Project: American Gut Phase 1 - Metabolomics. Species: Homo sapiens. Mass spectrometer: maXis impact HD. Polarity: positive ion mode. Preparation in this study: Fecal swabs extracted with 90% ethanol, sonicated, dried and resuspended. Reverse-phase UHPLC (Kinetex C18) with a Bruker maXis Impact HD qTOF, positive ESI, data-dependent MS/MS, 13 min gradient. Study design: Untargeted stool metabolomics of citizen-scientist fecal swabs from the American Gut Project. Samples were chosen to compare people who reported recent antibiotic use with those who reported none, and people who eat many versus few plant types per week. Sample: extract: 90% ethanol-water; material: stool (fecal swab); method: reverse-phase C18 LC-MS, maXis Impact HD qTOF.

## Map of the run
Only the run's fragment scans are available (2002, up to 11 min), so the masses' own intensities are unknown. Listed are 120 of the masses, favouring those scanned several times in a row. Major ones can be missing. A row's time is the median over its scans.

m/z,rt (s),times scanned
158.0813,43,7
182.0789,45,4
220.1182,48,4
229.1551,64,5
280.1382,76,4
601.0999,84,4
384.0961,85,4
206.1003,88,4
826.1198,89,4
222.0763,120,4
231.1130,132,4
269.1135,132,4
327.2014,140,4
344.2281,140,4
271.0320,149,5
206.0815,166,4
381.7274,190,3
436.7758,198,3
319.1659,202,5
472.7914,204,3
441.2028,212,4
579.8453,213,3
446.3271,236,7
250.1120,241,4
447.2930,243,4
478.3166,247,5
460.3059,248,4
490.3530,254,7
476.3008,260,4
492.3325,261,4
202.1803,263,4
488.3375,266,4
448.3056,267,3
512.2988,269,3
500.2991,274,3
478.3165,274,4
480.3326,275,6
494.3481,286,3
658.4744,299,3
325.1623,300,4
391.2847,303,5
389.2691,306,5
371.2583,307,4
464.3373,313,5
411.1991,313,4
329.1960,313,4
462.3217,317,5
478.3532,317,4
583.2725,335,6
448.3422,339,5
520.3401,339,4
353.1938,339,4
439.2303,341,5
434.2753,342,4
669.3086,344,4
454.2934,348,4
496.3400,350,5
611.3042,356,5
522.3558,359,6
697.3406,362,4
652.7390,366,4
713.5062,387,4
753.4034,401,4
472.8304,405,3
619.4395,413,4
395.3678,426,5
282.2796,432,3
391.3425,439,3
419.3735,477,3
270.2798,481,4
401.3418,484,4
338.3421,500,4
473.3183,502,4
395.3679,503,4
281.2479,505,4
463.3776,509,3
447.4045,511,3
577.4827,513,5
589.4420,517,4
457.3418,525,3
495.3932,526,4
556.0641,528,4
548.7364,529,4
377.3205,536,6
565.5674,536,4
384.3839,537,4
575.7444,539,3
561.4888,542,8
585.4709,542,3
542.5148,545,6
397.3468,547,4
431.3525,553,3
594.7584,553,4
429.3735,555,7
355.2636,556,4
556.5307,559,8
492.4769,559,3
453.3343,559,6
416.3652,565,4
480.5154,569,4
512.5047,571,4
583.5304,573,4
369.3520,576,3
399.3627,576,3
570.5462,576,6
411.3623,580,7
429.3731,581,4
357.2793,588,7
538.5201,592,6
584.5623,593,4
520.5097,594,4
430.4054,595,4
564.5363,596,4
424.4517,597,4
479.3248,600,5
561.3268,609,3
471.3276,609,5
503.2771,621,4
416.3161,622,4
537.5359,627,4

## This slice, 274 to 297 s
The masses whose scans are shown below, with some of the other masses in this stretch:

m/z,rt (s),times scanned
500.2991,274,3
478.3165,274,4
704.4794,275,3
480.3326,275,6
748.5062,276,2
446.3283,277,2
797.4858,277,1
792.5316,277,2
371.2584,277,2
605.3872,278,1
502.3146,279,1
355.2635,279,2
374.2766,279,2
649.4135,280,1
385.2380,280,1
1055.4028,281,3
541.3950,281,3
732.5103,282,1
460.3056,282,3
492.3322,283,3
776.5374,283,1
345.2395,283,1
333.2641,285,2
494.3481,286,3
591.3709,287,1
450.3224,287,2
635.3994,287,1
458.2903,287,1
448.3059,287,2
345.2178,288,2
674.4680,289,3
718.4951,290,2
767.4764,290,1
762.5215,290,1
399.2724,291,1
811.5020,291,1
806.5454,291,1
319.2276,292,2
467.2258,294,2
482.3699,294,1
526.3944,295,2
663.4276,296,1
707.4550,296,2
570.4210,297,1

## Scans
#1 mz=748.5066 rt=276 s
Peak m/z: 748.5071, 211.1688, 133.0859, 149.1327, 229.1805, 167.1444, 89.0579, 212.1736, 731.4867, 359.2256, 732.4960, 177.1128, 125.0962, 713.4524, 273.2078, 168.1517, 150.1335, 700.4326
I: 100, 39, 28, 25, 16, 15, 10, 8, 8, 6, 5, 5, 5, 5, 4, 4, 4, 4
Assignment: Ion formula probably C35H74NO15+. The call may need more than this one scan.
Chance of each structure for C35H70O15 [M+NH4]+:
- CCCCCCCCC(=O)OCCOCCOCCOCCOCCOCCOCCOCCOCCOCCOCCOCCOCCO, p=0.33
- not listed, p=0.67
Assigned peaks:
- 748.5071 precursor
- 273.2078 C18H27NO+•
- 229.1805 C13H25O3+
- 211.1688 C13H23O2+
- 177.1128 C8H17O4+
- 149.1327 C11H17+
- 133.0859 C6H13O3+
- 125.0962 C8H13O+

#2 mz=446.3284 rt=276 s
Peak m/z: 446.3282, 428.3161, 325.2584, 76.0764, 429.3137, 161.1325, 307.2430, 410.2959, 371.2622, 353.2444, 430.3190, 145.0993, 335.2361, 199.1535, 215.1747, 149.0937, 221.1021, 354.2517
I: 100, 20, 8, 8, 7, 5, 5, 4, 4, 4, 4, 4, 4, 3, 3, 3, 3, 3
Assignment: Fragments with one fitting formula: 161.1325 C12H17+.

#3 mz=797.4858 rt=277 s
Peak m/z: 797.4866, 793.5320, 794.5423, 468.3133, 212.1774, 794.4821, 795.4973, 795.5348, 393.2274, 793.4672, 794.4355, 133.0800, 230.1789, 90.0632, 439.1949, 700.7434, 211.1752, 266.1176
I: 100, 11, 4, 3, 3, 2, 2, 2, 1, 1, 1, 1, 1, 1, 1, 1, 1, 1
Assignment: Unassigned.

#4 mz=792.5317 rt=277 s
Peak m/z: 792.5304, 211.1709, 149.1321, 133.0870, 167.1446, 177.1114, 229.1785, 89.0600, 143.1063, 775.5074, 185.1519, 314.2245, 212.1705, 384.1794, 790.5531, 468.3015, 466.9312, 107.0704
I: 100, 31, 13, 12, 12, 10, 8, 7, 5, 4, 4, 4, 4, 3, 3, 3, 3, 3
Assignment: Fragments with one fitting formula: 149.1321 C11H17+, 143.1063 C8H15O2+, 107.0704 C4H11O3+, 89.0600 C4H9O2+. Possible markers: 89.0600 (polyethylene glycol unit).

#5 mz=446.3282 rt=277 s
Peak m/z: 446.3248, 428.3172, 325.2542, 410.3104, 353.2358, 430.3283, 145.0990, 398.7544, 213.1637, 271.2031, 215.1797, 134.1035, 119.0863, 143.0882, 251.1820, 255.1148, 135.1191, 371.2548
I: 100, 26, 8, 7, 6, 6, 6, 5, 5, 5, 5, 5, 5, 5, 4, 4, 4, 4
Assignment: Neutral losses: H2O to 428.3172.

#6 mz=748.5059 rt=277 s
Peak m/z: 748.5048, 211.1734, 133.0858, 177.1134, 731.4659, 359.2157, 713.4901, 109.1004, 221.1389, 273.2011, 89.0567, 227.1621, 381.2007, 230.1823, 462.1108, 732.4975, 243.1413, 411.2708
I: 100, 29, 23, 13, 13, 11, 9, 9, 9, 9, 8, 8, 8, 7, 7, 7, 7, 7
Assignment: Fragments with one fitting formula: 133.0858 C6H13O3+. Possible markers: 133.0858 (polyethylene glycol unit).

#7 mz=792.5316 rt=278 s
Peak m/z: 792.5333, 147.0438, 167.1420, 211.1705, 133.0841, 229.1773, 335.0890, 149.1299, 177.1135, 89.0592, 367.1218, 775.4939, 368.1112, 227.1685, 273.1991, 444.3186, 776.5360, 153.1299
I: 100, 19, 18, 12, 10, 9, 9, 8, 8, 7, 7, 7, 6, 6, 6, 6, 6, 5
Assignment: Fragments with one fitting formula: 89.0592 C4H9O2+. Possible markers: 89.0592 (polyethylene glycol unit).

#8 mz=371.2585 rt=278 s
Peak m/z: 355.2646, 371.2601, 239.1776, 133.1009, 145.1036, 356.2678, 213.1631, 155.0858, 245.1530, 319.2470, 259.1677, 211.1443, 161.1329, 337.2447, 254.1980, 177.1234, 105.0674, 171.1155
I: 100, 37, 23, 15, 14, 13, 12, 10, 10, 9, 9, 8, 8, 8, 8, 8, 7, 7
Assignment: Composition C24H35O3+; not identified further. This scan alone may not settle the call.

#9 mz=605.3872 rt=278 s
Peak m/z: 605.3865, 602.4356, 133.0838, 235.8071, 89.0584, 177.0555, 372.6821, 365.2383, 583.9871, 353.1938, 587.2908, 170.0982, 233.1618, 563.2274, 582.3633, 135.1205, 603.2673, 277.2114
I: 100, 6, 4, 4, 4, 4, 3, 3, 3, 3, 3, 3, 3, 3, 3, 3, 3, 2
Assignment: Ion formula probably C42H50N2Na+. Another ion of the same compound would help confirm this.

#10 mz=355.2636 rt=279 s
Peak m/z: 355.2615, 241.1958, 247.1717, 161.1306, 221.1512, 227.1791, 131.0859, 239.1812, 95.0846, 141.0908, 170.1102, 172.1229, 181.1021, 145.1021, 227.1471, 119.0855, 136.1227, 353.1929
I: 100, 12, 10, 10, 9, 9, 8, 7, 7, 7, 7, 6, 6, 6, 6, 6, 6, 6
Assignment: Ion formula probably C24H35O2+.

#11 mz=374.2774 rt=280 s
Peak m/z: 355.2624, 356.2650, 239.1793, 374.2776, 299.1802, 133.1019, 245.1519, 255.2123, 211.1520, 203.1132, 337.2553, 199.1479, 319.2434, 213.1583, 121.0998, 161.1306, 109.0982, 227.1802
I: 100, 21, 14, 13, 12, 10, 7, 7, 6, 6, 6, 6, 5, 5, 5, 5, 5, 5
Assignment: Ion formula probably C24H37O3+. The selected precursor is its M+1 isotope peak.

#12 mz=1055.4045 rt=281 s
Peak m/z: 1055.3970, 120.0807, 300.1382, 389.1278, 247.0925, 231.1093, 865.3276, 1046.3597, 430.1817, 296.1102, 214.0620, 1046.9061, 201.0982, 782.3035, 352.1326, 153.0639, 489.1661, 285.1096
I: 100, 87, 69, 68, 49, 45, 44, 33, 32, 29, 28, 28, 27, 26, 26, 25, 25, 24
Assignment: Fragments with one fitting formula: 120.0807 C8H10N+. Possible markers: 120.0807 (phenylalanine immonium).

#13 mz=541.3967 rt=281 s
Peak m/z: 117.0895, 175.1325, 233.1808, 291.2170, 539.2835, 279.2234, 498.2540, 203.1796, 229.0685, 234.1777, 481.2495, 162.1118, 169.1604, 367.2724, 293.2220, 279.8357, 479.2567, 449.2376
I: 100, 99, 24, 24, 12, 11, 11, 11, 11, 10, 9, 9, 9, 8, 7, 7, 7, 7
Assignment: Composition C27H57O10+; not identified further. This scan alone may not settle the call.

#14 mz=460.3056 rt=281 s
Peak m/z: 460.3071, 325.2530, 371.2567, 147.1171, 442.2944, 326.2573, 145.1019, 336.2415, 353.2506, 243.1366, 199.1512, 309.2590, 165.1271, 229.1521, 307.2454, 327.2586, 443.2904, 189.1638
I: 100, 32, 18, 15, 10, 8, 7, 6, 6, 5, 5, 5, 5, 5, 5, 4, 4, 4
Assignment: Composition C27H42NO5+; not identified further. Possibly formed in the source.
Assigned peaks:
- 460.3071 precursor
- 442.2944 C27H40NO4+ (loss of H2O)
- 371.2567 C24H35O3+ (loss of C3H7NO2)
- 325.2530 C23H33O+
- 189.1638 C14H21+
- 165.1271 C11H17O+
- 147.1171 C11H15+
- 145.1019 C11H13+

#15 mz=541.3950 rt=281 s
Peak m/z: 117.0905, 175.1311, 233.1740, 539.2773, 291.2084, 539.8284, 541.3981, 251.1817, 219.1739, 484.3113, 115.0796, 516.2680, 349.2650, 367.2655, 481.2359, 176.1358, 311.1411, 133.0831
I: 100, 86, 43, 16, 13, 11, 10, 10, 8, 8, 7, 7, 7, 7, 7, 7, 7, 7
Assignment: [M+H]+ of C27H56O10, probably PPG (9), CC(O)COC(C)COC(C)COC(C)COC(C)COC(C)COC(C)COC(C)COC(C)CO. This scan alone may not settle the call.
Chance of each structure for C27H56O10 [M+H]+:
- PPG (9), CC(O)COC(C)COC(C)COC(C)COC(C)COC(C)COC(C)COC(C)COC(C)CO, p=0.78
- not listed, p=0.22
Assigned peaks:
- 541.3981 precursor
- 233.1740 C12H25O4+
- 219.1739 C15H23O+
- 117.0905 C6H13O2+

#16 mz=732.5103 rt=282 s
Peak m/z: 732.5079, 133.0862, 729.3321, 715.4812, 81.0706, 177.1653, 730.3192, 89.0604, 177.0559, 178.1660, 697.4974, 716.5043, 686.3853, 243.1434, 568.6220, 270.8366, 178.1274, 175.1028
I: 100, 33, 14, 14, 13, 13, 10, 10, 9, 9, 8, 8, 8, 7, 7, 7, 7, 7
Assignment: Neutral losses: NH3 to 715.4812. Fragments with one fitting formula: 133.0862 C6H13O3+. Possible markers: 133.0862 (polyethylene glycol unit).

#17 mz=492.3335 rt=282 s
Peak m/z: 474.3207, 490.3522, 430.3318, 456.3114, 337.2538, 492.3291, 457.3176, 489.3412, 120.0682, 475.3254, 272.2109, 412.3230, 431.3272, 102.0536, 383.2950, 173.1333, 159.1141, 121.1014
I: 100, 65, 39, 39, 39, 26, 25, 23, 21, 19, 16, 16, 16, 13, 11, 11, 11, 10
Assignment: Composition C28H46NO6+; not identified further. This scan alone may not settle the call.

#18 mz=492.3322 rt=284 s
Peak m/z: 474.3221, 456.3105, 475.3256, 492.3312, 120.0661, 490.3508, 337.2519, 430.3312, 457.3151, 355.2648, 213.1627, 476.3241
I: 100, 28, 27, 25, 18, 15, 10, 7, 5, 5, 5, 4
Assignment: Composition C28H46NO6+; not identified further. Class: Steroids and steroid derivatives.
Assigned peaks:
- 492.3312 precursor
- 474.3221 C28H44NO5+ (loss of H2O)
- 456.3105 C28H42NO4+ (loss of 2 H2O)
- 430.3312 C27H44NO3+ (loss of CH2O3)
- 213.1627 C16H21+
- 120.0661 C4H10NO3+

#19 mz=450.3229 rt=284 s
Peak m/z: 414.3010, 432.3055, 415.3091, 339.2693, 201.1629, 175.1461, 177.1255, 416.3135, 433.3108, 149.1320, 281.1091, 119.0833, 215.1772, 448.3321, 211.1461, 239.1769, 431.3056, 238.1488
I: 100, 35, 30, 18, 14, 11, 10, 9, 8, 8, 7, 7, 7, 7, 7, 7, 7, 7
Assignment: [M+H]+ of C26H43NO5; best candidate, uncertain: glycodeoxycholic acid, CC(CCC(=O)NCC(=O)O)C1CCC2C3CCC4CC(O)CCC4(C)C3CC(O)C12C. Class: Steroids and steroid derivatives. This scan alone may not settle the call.
Chance of each structure for C26H43NO5 [M+H]+:
- glycodeoxycholic acid, CC(CCC(=O)NCC(=O)O)C1CCC2C3CCC4CC(O)CCC4(C)C3CC(O)C12C, p=0.51
- Glycohyodeoxycholic acid, CC(CCC(=O)NCC(=O)O)C1CCC2C3CC(O)C4CC(O)CCC4(C)C3CCC12C, p=0.09
- not listed, p=0.40
Assigned peaks:
- 415.3091 C26H41NO3+•
- 414.3010 C26H40NO3+ (loss of 2 H2O)
- 201.1629 C15H21+
- 149.1320 C11H17+

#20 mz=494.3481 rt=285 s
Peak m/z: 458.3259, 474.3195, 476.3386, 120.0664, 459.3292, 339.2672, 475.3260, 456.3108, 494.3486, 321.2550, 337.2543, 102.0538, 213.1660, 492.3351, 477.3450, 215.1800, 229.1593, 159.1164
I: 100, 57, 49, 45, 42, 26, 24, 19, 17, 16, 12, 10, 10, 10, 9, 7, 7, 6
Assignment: Composition C28H48NO6+; not identified further. This scan alone may not settle the call.

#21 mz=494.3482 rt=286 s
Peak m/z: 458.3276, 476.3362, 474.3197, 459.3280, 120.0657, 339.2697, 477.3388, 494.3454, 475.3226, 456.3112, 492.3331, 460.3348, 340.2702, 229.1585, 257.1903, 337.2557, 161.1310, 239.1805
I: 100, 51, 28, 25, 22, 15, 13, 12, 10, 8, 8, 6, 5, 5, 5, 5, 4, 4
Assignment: Tentatively Thr-DCA, CC(O)C(NC(=O)CCC(C)C1CCC2C3CCC4CC(O)CCC4(C)C3CC(O)C12C)C(=O)O or a related isomer (C28H47NO6, [M+H]+). Class: Steroids and steroid derivatives.
Assigned peaks:
- 494.3454 precursor
- 476.3362 C28H46NO5+ (loss of H2O)
- 458.3276 C28H44NO4+ (loss of 2 H2O)
- 257.1903 C18H25O+
- 229.1585 C16H21O+
- 120.0657 C4H10NO3+

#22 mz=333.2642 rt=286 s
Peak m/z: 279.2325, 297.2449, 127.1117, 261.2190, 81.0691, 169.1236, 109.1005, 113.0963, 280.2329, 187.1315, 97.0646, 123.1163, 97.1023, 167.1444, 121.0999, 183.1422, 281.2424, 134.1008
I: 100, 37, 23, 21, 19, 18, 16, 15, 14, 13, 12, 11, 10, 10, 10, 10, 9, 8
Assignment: C18H37O5+; most likely C18H36O5 as [M+H]+. No structure assigned. This scan alone may not settle the call.
Chance of each structure for C18H36O5 [M+H]+:
- Isophloionolic acid, O=C(O)CCCCCCCC(O)C(O)CCCCCCCCO, p=0.12
- 9,10,12-trihydroxyoctadecanoic acid, CCCCCCC(O)CC(O)C(O)CCCCCCCC(=O)O, p=0.08
- 9,10,13-trihydroxystearic acid, CCCCCC(O)CCC(O)C(O)CCCCCCCC(=O)O, p=0.06
- 9,10,14-trihydroxyoctadecanoic acid, CCCCC(O)CCCC(O)C(O)CCCCCCCC(=O)O, p=0.03
- not listed, p=0.71
Assigned peaks:
- 279.2325 C18H31O2+ (loss of 3 H2O)
- 127.1117 C8H15O+
- 123.1163 C9H15+
- 113.0963 C7H13O+
- 109.1005 C8H13+
- 97.0646 C6H9O+
- 81.0691 C6H9+

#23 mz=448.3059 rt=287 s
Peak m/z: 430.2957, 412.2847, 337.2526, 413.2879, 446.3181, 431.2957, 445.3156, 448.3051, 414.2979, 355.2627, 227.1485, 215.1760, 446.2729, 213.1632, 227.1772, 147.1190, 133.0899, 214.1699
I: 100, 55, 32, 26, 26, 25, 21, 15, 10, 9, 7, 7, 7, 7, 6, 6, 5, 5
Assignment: Tentatively glycocholic acid, CC(CCC(=O)NCC(=O)O)C1CCC2C3C(O)CC4CC(O)CCC4(C)C3CC(O)C12C or a related isomer (C26H43NO6, [M+H-H2O]+). Class: Steroids and steroid derivatives. This scan alone may not settle the call.
Assigned peaks:
- 448.3051 precursor
- 430.2957 C26H40NO4+ (loss of H2O)
- 412.2847 C26H38NO3+ (loss of 2 H2O)
- 355.2627 C24H35O2+ (loss of C2H7NO3)
- 337.2526 C24H33O+
- 213.1632 C16H21+

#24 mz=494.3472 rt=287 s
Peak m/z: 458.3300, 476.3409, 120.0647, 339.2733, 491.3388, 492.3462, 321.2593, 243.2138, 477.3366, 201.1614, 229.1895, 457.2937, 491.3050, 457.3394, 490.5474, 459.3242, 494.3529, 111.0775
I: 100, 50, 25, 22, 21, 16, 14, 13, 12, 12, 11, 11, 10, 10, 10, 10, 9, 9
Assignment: C28H48NO6+; most likely C28H47NO6 as [M+H]+. No structure assigned.

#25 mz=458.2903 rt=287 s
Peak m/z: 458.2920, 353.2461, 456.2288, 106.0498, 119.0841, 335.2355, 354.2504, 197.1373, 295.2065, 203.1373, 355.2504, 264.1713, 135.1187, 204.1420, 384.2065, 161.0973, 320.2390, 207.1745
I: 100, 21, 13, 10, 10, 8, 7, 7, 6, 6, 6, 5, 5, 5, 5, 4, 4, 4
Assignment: Ion formula probably C27H40NO5+.

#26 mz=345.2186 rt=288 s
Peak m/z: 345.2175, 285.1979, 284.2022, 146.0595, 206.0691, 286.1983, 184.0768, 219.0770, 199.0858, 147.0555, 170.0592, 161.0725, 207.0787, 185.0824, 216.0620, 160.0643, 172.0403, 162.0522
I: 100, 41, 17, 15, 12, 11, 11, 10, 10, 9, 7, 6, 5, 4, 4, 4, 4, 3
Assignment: Ion formula probably C20H29N2O3+. This scan alone may not settle the call.

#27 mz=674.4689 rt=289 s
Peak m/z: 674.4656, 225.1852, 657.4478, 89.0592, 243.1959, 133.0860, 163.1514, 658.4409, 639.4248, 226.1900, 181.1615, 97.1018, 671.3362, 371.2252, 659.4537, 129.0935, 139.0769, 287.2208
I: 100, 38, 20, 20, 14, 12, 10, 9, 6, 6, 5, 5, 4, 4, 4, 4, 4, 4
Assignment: Ion formula probably C32H68NO13+. The call may need more than this one scan.
Chance of each structure for C32H64O13 [M+NH4]+:
- CCCCCCCCCC(=O)OCCOCCOCCOCCOCCOCCOCCOCCOCCOCCOCCO, p=0.47
- not listed, p=0.53
Assigned peaks:
- 674.4656 precursor
- 287.2208 C16H31O4+
- 243.1959 C14H27O3+
- 225.1852 C14H25O2+
- 133.0860 C6H13O3+
- 97.1018 C7H13+
- 89.0592 C4H9O2+

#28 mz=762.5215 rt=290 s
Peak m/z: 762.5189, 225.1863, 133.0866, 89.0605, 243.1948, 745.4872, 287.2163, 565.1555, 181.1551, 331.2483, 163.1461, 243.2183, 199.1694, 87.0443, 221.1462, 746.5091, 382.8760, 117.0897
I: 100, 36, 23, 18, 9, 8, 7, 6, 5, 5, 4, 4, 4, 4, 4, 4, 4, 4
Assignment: Fragments with one fitting formula: 87.0443 C4H7O2+.

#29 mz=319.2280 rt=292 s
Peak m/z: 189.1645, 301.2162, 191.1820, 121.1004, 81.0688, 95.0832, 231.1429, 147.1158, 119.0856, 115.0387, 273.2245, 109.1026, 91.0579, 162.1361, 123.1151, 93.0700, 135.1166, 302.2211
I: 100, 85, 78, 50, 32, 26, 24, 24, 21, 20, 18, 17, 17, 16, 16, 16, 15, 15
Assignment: Neutral losses: H2O to 301.2162. Fragments with one fitting formula: 135.1166 C10H15+, 119.0856 C9H11+, 115.0387 C5H7O3+, 93.0700 C7H9+.

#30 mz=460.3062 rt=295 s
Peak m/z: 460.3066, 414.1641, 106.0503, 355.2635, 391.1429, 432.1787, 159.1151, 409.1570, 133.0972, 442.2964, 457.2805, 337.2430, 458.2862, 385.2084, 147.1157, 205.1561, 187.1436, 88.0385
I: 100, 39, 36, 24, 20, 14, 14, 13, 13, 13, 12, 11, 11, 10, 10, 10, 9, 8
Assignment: Ion formula probably C27H42NO5+.

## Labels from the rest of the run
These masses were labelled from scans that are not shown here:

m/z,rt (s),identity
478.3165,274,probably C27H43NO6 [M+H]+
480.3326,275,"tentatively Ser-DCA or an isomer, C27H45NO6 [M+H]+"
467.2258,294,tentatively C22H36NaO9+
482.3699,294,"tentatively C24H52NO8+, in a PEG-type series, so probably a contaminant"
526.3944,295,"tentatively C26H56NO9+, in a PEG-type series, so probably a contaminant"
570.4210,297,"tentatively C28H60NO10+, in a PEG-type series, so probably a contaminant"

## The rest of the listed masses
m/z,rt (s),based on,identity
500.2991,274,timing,probably [M+Na]+ of the molecule that gives 478.3165 (C27H43NO6)
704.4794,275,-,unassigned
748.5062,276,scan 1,tentatively C35H74NO15+
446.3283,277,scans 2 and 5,unassigned
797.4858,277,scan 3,unassigned
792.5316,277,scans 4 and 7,unassigned
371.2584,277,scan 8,probably C24H35O3+
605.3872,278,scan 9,tentatively C42H50N2Na+
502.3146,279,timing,probably [M+Na]+ of the molecule that gives 480.3326 (tentatively Ser-DCA or an isomer)
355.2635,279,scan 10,tentatively C24H35O2+
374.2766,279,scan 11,perhaps an isotope peak of C24H37O3+
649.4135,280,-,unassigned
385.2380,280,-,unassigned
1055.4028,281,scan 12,unassigned
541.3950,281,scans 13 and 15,"likely PPG (9), C27H56O10 [M+H]+, usually a lab contaminant"
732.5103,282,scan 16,unassigned
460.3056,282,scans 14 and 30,C27H42NO5+
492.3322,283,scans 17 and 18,probably C28H46NO6+
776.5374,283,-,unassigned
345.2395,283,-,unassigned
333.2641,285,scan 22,probably C18H36O5 [M+H]+
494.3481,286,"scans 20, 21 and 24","tentatively Thr-DCA or an isomer, C28H47NO6 [M+H]+"
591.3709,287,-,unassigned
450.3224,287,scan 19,"tentatively glycodeoxycholic acid, C26H43NO5 [M+H]+"
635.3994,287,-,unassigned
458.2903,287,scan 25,tentatively C27H40NO5+
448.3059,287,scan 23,"tentatively glycocholic acid or an isomer, C26H43NO6 [M+H-H2O]+"
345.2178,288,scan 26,tentatively C20H29N2O3+
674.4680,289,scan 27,tentatively C32H68NO13+
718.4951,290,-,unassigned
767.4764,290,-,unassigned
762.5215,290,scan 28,unassigned
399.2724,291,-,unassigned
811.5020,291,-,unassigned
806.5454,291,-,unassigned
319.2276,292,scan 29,unassigned
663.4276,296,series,"likely a PEG-type polymer or detergent, in a series 44.026 Da apart in neutral mass"
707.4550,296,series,"likely a PEG-type polymer or detergent, in a series 44.026 Da apart in neutral mass"

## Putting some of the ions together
- At 274 s, 2 masses probably come from one molecule, C27H43NO6: 478.3165 [M+H]+ and 500.2991 [M+Na]+.
- At 275 s, 2 masses probably come from one molecule, tentatively Ser-DCA or an isomer (C27H45NO6): 480.3326 [M+H]+ and 502.3146 [M+Na]+.